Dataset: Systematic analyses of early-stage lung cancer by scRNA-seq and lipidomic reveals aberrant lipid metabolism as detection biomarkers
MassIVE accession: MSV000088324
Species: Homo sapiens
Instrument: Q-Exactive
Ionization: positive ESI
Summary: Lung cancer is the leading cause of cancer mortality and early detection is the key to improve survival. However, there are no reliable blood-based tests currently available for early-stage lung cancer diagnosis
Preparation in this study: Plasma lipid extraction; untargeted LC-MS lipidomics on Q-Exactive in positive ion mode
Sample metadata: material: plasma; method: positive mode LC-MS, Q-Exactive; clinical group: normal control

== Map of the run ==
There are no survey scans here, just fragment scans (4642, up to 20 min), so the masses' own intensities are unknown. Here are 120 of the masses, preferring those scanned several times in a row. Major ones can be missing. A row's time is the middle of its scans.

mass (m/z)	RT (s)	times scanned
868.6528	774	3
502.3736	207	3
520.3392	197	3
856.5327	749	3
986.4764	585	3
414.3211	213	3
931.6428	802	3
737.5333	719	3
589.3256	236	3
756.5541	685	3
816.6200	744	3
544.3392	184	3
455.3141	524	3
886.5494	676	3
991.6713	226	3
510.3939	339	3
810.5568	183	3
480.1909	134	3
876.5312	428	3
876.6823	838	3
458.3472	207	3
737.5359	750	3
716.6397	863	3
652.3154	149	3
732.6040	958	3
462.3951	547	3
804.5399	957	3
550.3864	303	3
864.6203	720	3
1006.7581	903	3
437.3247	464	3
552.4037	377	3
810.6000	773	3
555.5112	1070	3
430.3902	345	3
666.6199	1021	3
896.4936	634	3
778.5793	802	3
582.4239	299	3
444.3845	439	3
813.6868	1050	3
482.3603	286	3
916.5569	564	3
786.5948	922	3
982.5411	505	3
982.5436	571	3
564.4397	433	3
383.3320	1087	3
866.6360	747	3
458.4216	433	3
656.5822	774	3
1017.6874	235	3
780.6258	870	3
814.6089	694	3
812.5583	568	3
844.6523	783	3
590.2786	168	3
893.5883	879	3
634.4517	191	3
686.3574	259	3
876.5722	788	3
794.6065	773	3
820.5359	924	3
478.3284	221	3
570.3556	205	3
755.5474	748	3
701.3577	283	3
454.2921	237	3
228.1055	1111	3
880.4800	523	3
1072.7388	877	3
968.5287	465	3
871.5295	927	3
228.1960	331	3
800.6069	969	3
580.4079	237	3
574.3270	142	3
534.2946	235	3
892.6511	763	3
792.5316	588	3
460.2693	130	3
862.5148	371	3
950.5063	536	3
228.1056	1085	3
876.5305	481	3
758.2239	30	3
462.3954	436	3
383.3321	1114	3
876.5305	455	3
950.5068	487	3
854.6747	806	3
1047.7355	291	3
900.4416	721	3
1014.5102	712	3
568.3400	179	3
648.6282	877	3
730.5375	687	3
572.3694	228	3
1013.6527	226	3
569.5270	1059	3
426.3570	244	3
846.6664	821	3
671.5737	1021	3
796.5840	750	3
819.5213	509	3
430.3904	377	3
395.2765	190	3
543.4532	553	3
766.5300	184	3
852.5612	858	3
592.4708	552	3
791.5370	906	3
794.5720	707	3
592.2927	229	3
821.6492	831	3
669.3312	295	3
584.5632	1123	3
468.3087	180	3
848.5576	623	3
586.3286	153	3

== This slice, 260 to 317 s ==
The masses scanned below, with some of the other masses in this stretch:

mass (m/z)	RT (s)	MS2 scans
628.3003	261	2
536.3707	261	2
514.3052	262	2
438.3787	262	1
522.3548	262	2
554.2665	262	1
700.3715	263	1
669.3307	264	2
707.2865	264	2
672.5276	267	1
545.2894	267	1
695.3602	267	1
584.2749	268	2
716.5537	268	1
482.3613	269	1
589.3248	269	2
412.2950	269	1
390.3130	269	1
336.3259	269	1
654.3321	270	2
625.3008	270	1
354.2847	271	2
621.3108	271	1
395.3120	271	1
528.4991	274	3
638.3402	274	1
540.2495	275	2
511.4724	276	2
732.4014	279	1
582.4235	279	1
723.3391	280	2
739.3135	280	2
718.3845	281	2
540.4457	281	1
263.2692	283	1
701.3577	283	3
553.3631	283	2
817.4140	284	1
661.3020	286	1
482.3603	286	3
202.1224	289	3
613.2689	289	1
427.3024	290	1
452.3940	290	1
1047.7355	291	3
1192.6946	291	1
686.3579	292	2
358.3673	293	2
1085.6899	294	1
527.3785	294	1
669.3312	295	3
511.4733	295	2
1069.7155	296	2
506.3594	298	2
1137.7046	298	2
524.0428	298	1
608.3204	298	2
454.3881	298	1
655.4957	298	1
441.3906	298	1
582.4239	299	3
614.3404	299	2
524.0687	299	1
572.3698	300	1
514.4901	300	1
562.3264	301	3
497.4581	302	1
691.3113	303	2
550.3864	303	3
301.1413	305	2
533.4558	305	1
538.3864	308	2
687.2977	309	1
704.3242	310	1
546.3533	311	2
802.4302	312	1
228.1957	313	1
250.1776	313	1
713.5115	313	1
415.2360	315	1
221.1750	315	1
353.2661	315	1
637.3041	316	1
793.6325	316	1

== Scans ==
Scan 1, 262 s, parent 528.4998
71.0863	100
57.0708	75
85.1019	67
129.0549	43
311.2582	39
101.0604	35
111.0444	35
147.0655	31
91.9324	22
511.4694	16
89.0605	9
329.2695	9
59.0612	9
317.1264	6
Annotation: Likely formula C32H62O4 ([M+NH4]+, ion C32H66NO4+). Confidence 0.99. Likely class: Fatty Acyls.
Structure candidates for C32H62O4 [M+NH4]+, most likely first: bis(11-methyldodecyl) hexanedioate, CC(C)CCCCCCCCCCOC(=O)CCCCC(=O)OCCCCCCCCCCC(C)C: 23%; ditridecyl hexanedioate, CCCCCCCCCCCCCOC(=O)CCCCC(=O)OCCCCCCCCCCCCC: 6%; bis(3-butylnonyl) hexanedioate, CCCCCCC(CCCC)CCOC(=O)CCCCC(=O)OCCC(CCCC)CCCCCC: 5%; other: 66%
Peak assignments: 329.2695 = C19H37O4+; 147.0655 = C6H11O4+; 129.0549 = C6H9O3+; 111.0444 = C6H7O2+; 101.0604 = C5H9O2+; 85.1019 = C6H13+; 71.0863 = C5H11+; 57.0708 = C4H9+

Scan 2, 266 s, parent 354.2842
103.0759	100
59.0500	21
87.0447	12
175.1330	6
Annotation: Likely formula C17H36O6 ([M+NH4]+, ion C17H40NO6+). Confidence 0.95. Likely class: Organooxygen compounds.
Structure candidates for C17H36O6 [M+NH4]+, most likely first: CCCCOCCOCCOCOCCOCCOCCCC: 42%; other: 58%
Peak assignments: 175.1330 = C9H19O3+; 103.0759 = C5H11O2+; 87.0447 = C4H7O2+; 59.0500 = C3H7O+

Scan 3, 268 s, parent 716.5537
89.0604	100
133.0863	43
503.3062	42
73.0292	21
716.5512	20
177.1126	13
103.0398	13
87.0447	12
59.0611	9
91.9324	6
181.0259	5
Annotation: Likely formula C36H74O12 ([M+NH4]+, ion C36H78NO12+). Confidence 0.73. Likely class: Organooxygen compounds.
Structure candidates for C36H74O12 [M+NH4]+, most likely first: CCCCCCCCCCCCCCOCCOCCOCCOCCOCCOCCOCCOCCOCCOCCOCCO: 46%; other: 54%
Peak assignments: 716.5512 = C36H78NO12+ precursor; 503.3062 = C22H47O12+; 177.1126 = C8H17O4+; 133.0863 = C6H13O3+; 103.0398 = C4H7O3+; 89.0604 = C4H9O2+; 87.0447 = C4H7O2+; 73.0292 = C3H5O2+

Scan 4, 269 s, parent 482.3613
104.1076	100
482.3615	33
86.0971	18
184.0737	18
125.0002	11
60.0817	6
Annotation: Lipid LPC O-16:0 (C24H52NO6P, [M+H]+), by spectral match. The spectrum gives chain length, not branching or attachment site. Belongs to ether lysophosphatidylcholine.
Peak assignments: 482.3615 = C24H53NO6P+ precursor; 184.0737 = C5H15NO4P+; 125.0002 = C2H6O4P+; 104.1076 = C5H14NO+; 86.0971 = C5H12N+; 60.0817 = C3H10N+

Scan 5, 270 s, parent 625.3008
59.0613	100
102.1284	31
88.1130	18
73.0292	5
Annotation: Low-mass fragments fit 102.1284 C6H16N+, 88.1130 C5H14N+, 59.0613 C2H7N2+. Formula: undetermined. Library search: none.

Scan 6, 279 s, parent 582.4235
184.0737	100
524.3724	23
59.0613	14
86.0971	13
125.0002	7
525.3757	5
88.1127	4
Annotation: Low-mass fragments fit 86.0971 C5H12N+, 59.0613 C2H7N2+. Formula: undetermined. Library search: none.

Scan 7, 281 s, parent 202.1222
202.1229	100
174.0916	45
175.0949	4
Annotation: [M+H]+ of C13H15NO; best candidate, uncertain: 6-ethoxy-2,4-dimethylquinoline, CCOc1ccc2nc(C)cc(C)c2c1. Confidence 0.67. Likely class: Quinolines and derivatives.
Structure candidates for C13H15NO [M+H]+, most likely first: 6-ethoxy-2,4-dimethylquinoline, CCOc1ccc2nc(C)cc(C)c2c1: 67%; other: 33%
Peak assignments: 202.1229 = C13H16NO+ precursor; 174.0916 = C11H12NO+ loss of C2H4

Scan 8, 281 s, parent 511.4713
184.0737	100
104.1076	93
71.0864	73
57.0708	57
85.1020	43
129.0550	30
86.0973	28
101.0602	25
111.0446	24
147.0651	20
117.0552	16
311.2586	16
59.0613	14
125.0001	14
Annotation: Low-mass fragments fit 117.0552 C5H9O3+, 104.1076 C5H14NO+, 86.0973 C5H12N+, 85.1020 C6H13+, 71.0864 C5H11+, 59.0613 C2H7N2+, 57.0708 C4H9+. Often a marker: 104.1076 (choline); isomers are possible. Formula: undetermined. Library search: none.

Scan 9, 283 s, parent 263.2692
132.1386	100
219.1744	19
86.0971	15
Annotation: Ion formula probably C14H35N2O2+. Confidence 0.78.
Peak assignments: 132.1386 = C7H18NO+; 86.0971 = C5H12N+

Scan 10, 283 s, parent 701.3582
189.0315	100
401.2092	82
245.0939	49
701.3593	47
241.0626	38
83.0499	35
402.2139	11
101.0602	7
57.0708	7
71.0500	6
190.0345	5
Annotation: Ion formula probably C35H59O10P2+. Confidence 0.58.
Structure candidates for C35H58O10P2 [M+H]+, most likely first: COP(=O)(OCC(CO)(CO)COP(=O)(OC)Oc1ccc(C(C)(C)C)cc1C(C)(C)C)Oc1ccc(C(C)(C)C)cc1C(C)(C)C (in silico): 14%; other: 86%
Peak assignments: 701.3593 = C35H59O10P2+ precursor; 401.2092 = C20H34O6P+; 245.0939 = C11H18O4P+; 241.0626 = C11H14O4P+; 189.0315 = C7H10O4P+; 101.0602 = C5H9O2+; 83.0499 = C5H7O+; 71.0500 = C4H7O+; 57.0708 = C4H9+

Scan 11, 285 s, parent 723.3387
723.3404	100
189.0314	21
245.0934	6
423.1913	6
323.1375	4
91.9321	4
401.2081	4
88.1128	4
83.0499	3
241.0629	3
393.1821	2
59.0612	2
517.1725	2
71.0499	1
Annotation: Ion formula probably C35H58NaO10P2+. This scan alone may not settle the call. Confidence 0.67.
Structure candidates for C35H58O10P2 [M+Na]+, most likely first: COP(=O)(OC)OCC(CO)(CO)COP(=O)(Oc1ccc(C(C)(C)C)cc1C(C)(C)C)Oc1ccc(C(C)(C)C)cc1C(C)(C)C (in silico): 12%; other: 88%
Peak assignments: 723.3404 = C35H58NaO10P2+ precursor; 517.1725 = C21H36NaO9P2+; 83.0499 = C5H7O+; 71.0499 = C4H7O+

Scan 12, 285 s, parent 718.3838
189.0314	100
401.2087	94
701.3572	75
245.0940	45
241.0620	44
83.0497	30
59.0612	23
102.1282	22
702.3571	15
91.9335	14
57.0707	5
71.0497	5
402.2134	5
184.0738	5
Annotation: Ion formula probably C35H62NO10P2+. Confidence 0.75.
Peak assignments: 702.3571 = C34H58NO10P2+ loss of CH4; 701.3572 = C35H59O10P2+ loss of NH3; 401.2087 = C20H34O6P+; 245.0940 = C11H18O4P+; 241.0620 = C11H14O4P+; 189.0314 = C7H10O4P+; 184.0738 = C5H15NO4P+; 83.0497 = C5H7O+; 71.0497 = C4H7O+; 57.0707 = C4H9+

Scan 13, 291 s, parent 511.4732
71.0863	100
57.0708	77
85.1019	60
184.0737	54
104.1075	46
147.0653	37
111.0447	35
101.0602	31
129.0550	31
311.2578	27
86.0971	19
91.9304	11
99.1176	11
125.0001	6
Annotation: Low-mass fragments fit 104.1075 C5H14NO+, 99.1176 C7H15+, 86.0971 C5H12N+, 85.1019 C6H13+, 71.0863 C5H11+, 57.0708 C4H9+. Often a marker: 104.1075 (choline); isomers are possible. Formula: undetermined. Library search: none.

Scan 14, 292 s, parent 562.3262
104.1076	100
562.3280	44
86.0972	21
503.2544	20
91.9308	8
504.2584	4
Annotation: Tentatively the lipid LPC 18:0 (C26H54NO7P, [M+K]+). Confidence 0.56.
Peak assignments: 562.3280 = C26H54KNO7P+ precursor; 503.2544 = C23H45KO7P+ loss of C3H9N; 104.1076 = C5H14NO+; 86.0972 = C5H12N+

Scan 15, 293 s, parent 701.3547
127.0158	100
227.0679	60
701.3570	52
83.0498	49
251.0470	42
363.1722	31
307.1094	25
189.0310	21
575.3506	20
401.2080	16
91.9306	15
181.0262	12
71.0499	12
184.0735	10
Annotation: Likely formula C35H58O10P2 ([M+H]+, ion C35H59O10P2+). Confidence 0.81.
Structure candidates for C35H58O10P2 [M+H]+, most likely first: COP(=O)(OC)OCC(CO)(CO)COP(=O)(Oc1ccc(C(C)(C)C)cc1C(C)(C)C)Oc1ccc(C(C)(C)C)cc1C(C)(C)C (in silico): 20%; other: 80%
Peak assignments: 701.3570 = C35H59O10P2+ precursor; 401.2080 = C20H34O6P+; 227.0679 = C7H16O6P+; 189.0310 = C7H10O4P+; 181.0262 = C5H10O5P+; 127.0158 = C2H8O4P+; 83.0498 = C5H7O+; 71.0499 = C4H7O+

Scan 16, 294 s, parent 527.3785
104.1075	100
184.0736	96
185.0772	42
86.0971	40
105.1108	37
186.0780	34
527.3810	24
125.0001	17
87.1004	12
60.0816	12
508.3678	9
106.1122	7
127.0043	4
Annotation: Low-mass fragments fit 104.1075 C5H14NO+, 86.0971 C5H12N+, 60.0816 C3H10N+. Often a marker: 104.1075 (choline); isomers are possible. Tentative formulas, best first: C25H56N2O7P+, score 0.10. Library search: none.

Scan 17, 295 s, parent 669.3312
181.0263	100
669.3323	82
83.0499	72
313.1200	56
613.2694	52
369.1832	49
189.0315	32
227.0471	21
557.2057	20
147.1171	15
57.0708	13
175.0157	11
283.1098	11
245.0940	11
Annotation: Likely formula C34H54O9P2 ([M+H]+, ion C34H55O9P2+). Confidence 0.84.
Structure candidates for C34H54O9P2 [M+H]+, most likely first: COP(=O)(OCC1(CO)COP(=O)(Oc2ccc(C(C)(C)C)cc2C(C)(C)C)OC1)Oc1ccc(C(C)(C)C)cc1C(C)(C)C (in silico): 19%; other: 81%
Peak assignments: 669.3323 = C34H55O9P2+ precursor; 613.2694 = C30H47O9P2+ loss of C4H8; 557.2057 = C26H39O9P2+; 369.1832 = C19H30O5P+; 313.1200 = C15H22O5P+; 283.1098 = C14H20O4P+; 245.0940 = C11H18O4P+; 227.0471 = C10H12O4P+; 189.0315 = C7H10O4P+; 181.0263 = C5H10O5P+; 175.0157 = C6H8O4P+; 147.1171 = C11H15+; 83.0499 = C5H7O+; 57.0708 = C4H9+

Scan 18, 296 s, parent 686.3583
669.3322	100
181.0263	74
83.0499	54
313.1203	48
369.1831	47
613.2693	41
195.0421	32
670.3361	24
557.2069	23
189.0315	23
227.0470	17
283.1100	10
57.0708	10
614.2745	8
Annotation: Appears at about the same time as scan 17, and the two masses fit one molecule, C34H54O9P2, as [M+H]+ there and [M+NH4]+ here. So this ion is probably C34H58NO9P2+.
Peak assignments: 669.3322 = C34H55O9P2+ loss of NH3; 613.2693 = C30H47O9P2+ loss of C4H11N; 557.2069 = C26H39O9P2+; 369.1831 = C19H30O5P+; 313.1203 = C15H22O5P+; 283.1100 = C14H20O4P+; 227.0470 = C10H12O4P+; 195.0421 = C6H12O5P+; 189.0315 = C7H10O4P+; 181.0263 = C5H10O5P+; 83.0499 = C5H7O+; 57.0708 = C4H9+

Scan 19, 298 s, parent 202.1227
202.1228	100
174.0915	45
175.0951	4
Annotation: [M+H]+ of C13H15NO; best candidate, uncertain: 6-ethoxy-2,4-dimethylquinoline, CCOc1ccc2nc(C)cc(C)c2c1. Confidence 0.67. Likely class: Quinolines and derivatives.
Structure candidates for C13H15NO [M+H]+, most likely first: 6-ethoxy-2,4-dimethylquinoline, CCOc1ccc2nc(C)cc(C)c2c1: 67%; other: 33%
Peak assignments: 202.1228 = C13H16NO+ precursor; 174.0915 = C11H12NO+ loss of C2H4

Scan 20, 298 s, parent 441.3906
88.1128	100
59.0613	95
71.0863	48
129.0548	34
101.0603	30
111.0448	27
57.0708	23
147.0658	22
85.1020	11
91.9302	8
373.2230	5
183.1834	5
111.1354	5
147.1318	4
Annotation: Likely formula C27H52O4 ([M+H]+, ion C27H53O4+). Some main peaks are unassigned, so the spectrum may be mixed.

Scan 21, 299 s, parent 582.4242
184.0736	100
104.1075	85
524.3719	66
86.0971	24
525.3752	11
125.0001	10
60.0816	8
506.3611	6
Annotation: Low-mass fragments fit 104.1075 C5H14NO+, 86.0971 C5H12N+, 60.0816 C3H10N+. Often a marker: 104.1075 (choline); isomers are possible. Formula: undetermined. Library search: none.

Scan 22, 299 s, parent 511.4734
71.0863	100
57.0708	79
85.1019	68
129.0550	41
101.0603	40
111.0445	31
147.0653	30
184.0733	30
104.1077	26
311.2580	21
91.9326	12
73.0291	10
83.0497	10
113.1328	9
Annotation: Low-mass fragments fit 113.1328 C8H17+, 104.1077 C5H14NO+, 85.1019 C6H13+, 73.0291 C3H5O2+, 71.0863 C5H11+, 57.0708 C4H9+. Often a marker: 104.1077 (choline); isomers are possible. Formula: undetermined. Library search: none.

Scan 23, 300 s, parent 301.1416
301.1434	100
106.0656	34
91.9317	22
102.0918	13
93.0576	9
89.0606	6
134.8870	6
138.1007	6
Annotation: Low-mass fragments fit 106.0656 C7H8N+, 89.0606 C4H9O2+. Often a marker: 89.0606 (polyethylene glycol unit); isomers are possible. Formula: undetermined. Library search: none.

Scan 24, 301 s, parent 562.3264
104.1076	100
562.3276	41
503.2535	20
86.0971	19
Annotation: Tentatively the lipid LPC 18:0 (C26H54NO7P, [M+K]+). Confidence 0.56.
Peak assignments: 562.3276 = C26H54KNO7P+ precursor; 503.2535 = C23H45KO7P+ loss of C3H9N; 104.1076 = C5H14NO+; 86.0971 = C5H12N+

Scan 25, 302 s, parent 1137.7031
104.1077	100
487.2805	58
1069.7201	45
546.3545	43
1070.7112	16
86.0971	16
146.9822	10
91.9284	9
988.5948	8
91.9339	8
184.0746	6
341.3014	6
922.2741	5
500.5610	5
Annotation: Low-mass fragments fit 104.1077 C5H14NO+, 86.0971 C5H12N+. Often a marker: 104.1077 (choline); isomers are possible. Formula: undetermined. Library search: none.

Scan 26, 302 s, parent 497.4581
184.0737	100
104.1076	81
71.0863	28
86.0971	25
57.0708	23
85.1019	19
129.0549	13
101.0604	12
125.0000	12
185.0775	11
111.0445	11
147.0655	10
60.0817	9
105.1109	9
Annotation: Low-mass fragments fit 104.1076 C5H14NO+, 86.0971 C5H12N+, 85.1019 C6H13+, 71.0863 C5H11+, 60.0817 C3H10N+, 57.0708 C4H9+. Often a marker: 104.1076 (choline); isomers are possible. Formula: undetermined. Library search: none.

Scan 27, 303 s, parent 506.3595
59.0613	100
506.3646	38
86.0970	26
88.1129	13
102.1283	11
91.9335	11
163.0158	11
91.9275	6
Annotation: Ion formula probably C26H53NO6P+. Some main peaks are unassigned, so the spectrum may be mixed.

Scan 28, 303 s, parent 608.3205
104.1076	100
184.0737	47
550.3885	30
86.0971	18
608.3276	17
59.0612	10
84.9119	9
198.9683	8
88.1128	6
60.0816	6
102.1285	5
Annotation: Low-mass fragments fit 104.1076 C5H14NO+, 102.1285 C6H16N+, 88.1128 C5H14N+, 86.0971 C5H12N+, 60.0816 C3H10N+, 59.0612 C2H7N2+. Often a marker: 104.1076 (choline); isomers are possible. Formula: undetermined. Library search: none.

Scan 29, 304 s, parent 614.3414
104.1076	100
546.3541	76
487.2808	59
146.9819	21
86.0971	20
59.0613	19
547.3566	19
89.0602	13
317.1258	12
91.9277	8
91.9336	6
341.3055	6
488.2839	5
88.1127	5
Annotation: Low-mass fragments fit 104.1076 C5H14NO+, 89.0602 C4H9O2+, 86.0971 C5H12N+, 59.0613 C2H7N2+. Often a marker: 104.1076 (choline), 86.0971 (leucine or isoleucine immonium); isomers are possible. Formula: undetermined. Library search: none.

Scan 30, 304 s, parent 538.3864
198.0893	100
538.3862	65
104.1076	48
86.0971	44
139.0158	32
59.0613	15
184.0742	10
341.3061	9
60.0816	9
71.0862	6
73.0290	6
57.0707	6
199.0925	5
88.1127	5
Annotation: Likely formula C27H56NO7P ([M+H]+, ion C27H57NO7P+). Confidence 0.86. Likely class: Glycerophospholipids.
Structure candidates, most likely first: CCCCCCCCCCCCCCCCOCC(COP(=O)(OC)OCC[N+](C)(C)C)OC(C)=O as [M]+: 12%; CCCCCCCCCCCCCCCCCC(=O)OCC(O)COP(=O)([O-])OCCC[N+](C)(C)C as [M+H]+: 5%; CCCCCCCCCCCCCCCCCC(=O)OCC(COP(=O)(O)OCC[N+](C)(C)C)OC as [M+H]+: 3%; other: 80%
Peak assignments: 538.3862 = C27H57NO7P+ precursor; 341.3061 = C21H41O3+; 198.0893 = C6H17NO4P+; 184.0742 = C5H15NO4P+; 139.0158 = C3H8O4P+; 104.1076 = C5H14NO+; 88.1127 = C5H14N+; 86.0971 = C5H12N+; 73.0290 = C3H5O2+; 71.0862 = C5H11+; 60.0816 = C3H10N+; 57.0707 = C4H9+

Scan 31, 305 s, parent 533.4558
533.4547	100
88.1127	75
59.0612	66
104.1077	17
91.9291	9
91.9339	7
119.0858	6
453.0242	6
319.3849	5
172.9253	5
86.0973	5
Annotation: Ion formula C32H62NaO4+; adduct and structure open. This ion alone may not settle the call. Some main peaks are unassigned, so the spectrum may be mixed.

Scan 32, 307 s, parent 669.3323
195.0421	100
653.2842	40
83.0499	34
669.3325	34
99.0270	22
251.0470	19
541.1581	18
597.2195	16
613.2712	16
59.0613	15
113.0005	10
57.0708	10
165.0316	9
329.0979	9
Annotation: Likely formula C34H54O9P2 ([M+H]+, ion C34H55O9P2+). This scan alone may not settle the call. Confidence 0.79.
Structure candidates for C34H54O9P2 [M+H]+, most likely first: COP(=O)(OCC1(CO)COP(=O)(Oc2ccc(C(C)(C)C)cc2C(C)(C)C)OC1)Oc1ccc(C(C)(C)C)cc1C(C)(C)C (in silico): 15%; other: 85%
Peak assignments: 669.3325 = C34H55O9P2+ precursor; 613.2712 = C30H47O9P2+ loss of C4H8; 195.0421 = C6H12O5P+; 165.0316 = C5H10O4P+; 113.0005 = CH6O4P+; 83.0499 = C5H7O+; 57.0708 = C4H9+

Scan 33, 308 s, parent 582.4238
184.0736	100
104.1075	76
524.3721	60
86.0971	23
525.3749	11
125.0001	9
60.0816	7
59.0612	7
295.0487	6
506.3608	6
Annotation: Low-mass fragments fit 104.1075 C5H14NO+, 86.0971 C5H12N+, 60.0816 C3H10N+, 59.0612 C2H7N2+. Often a marker: 104.1075 (choline); isomers are possible. Formula: undetermined. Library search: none.

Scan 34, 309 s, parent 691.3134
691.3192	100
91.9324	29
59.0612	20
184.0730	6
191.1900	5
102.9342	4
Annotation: Ion formula probably C34H54NaO9P2+. This ion alone may not settle the call.

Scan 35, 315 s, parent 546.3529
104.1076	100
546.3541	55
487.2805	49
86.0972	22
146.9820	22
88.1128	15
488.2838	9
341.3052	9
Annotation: Likely formula C26H54NO7P ([M+Na]+, ion C26H54NNaO7P+). Confidence 0.98. Likely class: Glycerophospholipids.
Peak assignments: 546.3541 = C26H54NNaO7P+ precursor; 487.2805 = C23H45NaO7P+ loss of C3H9N; 341.3052 = C21H41O3+; 146.9820 = C2H5NaO4P+; 104.1076 = C5H14NO+; 88.1128 = C5H14N+; 86.0972 = C5H12N+

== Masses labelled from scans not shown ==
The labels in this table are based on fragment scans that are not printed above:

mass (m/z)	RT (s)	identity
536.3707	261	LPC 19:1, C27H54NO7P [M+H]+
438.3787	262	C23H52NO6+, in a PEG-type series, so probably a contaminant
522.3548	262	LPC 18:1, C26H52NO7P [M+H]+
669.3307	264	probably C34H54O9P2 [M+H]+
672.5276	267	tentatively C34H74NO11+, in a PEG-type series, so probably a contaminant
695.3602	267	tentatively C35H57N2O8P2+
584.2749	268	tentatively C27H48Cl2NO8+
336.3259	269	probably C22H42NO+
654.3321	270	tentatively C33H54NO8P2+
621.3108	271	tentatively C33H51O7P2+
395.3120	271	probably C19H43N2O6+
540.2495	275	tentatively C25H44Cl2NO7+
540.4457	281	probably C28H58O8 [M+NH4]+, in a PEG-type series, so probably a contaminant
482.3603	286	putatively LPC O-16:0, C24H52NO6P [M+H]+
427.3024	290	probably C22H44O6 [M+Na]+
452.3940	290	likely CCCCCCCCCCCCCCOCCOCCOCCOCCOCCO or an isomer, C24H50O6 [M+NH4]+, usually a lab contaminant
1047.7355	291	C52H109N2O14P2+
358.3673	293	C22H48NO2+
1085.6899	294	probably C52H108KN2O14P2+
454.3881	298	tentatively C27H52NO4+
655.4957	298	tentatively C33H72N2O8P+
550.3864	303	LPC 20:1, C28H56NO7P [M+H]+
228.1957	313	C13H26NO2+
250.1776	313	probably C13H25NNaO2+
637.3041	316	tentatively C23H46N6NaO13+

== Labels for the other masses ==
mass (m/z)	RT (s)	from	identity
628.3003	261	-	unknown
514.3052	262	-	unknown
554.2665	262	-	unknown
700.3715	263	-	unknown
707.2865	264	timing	probably [M+K]+ of the molecule that gives 669.3307 (C34H54O9P2)
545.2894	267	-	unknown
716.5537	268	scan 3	probably C36H74O12 [M+NH4]+, in a PEG-type series, so probably a contaminant
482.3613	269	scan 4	putatively LPC O-16:0, C24H52NO6P [M+H]+
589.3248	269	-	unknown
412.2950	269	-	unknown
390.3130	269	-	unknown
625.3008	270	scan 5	unknown
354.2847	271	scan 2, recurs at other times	probably C17H36O6 [M+NH4]+ (perhaps background, or a peak's tail)
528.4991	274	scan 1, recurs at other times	probably C32H62O4 [M+NH4]+ (perhaps background, or a peak's tail)
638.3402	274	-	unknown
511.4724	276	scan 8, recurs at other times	unknown (perhaps background, or a peak's tail)
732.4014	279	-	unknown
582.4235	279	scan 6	unknown
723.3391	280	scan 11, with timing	probably [M+Na]+ of the molecule that gives 701.3577 (C35H58O10P2)
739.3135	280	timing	probably [M+K]+ of the molecule that gives 701.3577 (C35H58O10P2)
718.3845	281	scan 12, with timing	probably [M+NH4]+ of the molecule that gives 701.3577 (C35H58O10P2)
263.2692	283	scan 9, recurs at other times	tentatively C14H35N2O2+ (perhaps background, or a peak's tail)
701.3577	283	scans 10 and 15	probably C35H58O10P2 [M+H]+
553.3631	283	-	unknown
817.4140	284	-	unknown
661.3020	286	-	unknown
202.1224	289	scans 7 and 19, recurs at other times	tentatively 6-ethoxy-2,4-dimethylquinoline, C13H15NO [M+H]+ (perhaps background, or a peak's tail)
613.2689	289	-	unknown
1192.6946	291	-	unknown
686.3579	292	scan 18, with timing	probably [M+NH4]+ of the molecule that gives 669.3312 (C34H54O9P2)
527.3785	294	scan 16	unknown
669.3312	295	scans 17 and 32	probably C34H54O9P2 [M+H]+
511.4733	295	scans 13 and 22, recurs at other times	unknown (perhaps background, or a peak's tail)
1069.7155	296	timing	probably [2M+Na]+ of the molecule that gives 562.3264 (tentatively LPC 18:0)
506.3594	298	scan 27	tentatively C26H53NO6P+ (the spectrum may be mixed)
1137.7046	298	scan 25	unknown
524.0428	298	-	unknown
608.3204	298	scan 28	unknown
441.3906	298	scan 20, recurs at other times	probably C27H52O4 [M+H]+ (the spectrum may be mixed) (perhaps background, or a peak's tail)
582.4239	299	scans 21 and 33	unknown
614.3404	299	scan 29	unknown
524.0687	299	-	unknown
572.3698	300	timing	probably [M+Na]+ of the molecule that gives 550.3864 (LPC 20:1)
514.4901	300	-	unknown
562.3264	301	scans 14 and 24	tentatively LPC 18:0, C26H54NO7P [M+K]+
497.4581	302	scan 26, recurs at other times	unknown (perhaps background, or a peak's tail)
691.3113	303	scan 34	tentatively C34H54NaO9P2+
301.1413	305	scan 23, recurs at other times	unknown (perhaps background, or a peak's tail)
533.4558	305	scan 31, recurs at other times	probably C32H62NaO4+ (the spectrum may be mixed) (perhaps background, or a peak's tail)
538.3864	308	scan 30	probably C27H56NO7P [M+H]+
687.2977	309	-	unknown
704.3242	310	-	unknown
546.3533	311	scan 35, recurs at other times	probably C26H54NO7P [M+Na]+ (perhaps background, or a peak's tail)
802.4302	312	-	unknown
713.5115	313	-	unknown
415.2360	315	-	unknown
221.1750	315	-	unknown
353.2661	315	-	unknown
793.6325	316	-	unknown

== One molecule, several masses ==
- At 264 s, 2 masses probably come from one molecule, C34H54O9P2: 669.3307 [M+H]+ and 707.2865 [M+K]+.
- At 283 s, 4 masses probably come from one molecule, C35H58O10P2: 701.3577 [M+H]+, 723.3391 [M+Na]+, 718.3845 [M+NH4]+ and 739.3135 [M+K]+.
- At 295 s, 2 masses probably come from one molecule, C34H54O9P2: 669.3312 [M+H]+ and 686.3579 [M+NH4]+.
- At 301 s, 2 masses probably come from one molecule, tentatively LPC 18:0 (C26H54NO7P): 562.3264 [M+K]+ and 1069.7155 [2M+Na]+.
- At 303 s, 2 masses probably come from one molecule, LPC 20:1 (C28H56NO7P): 550.3864 [M+H]+ and 572.3698 [M+Na]+.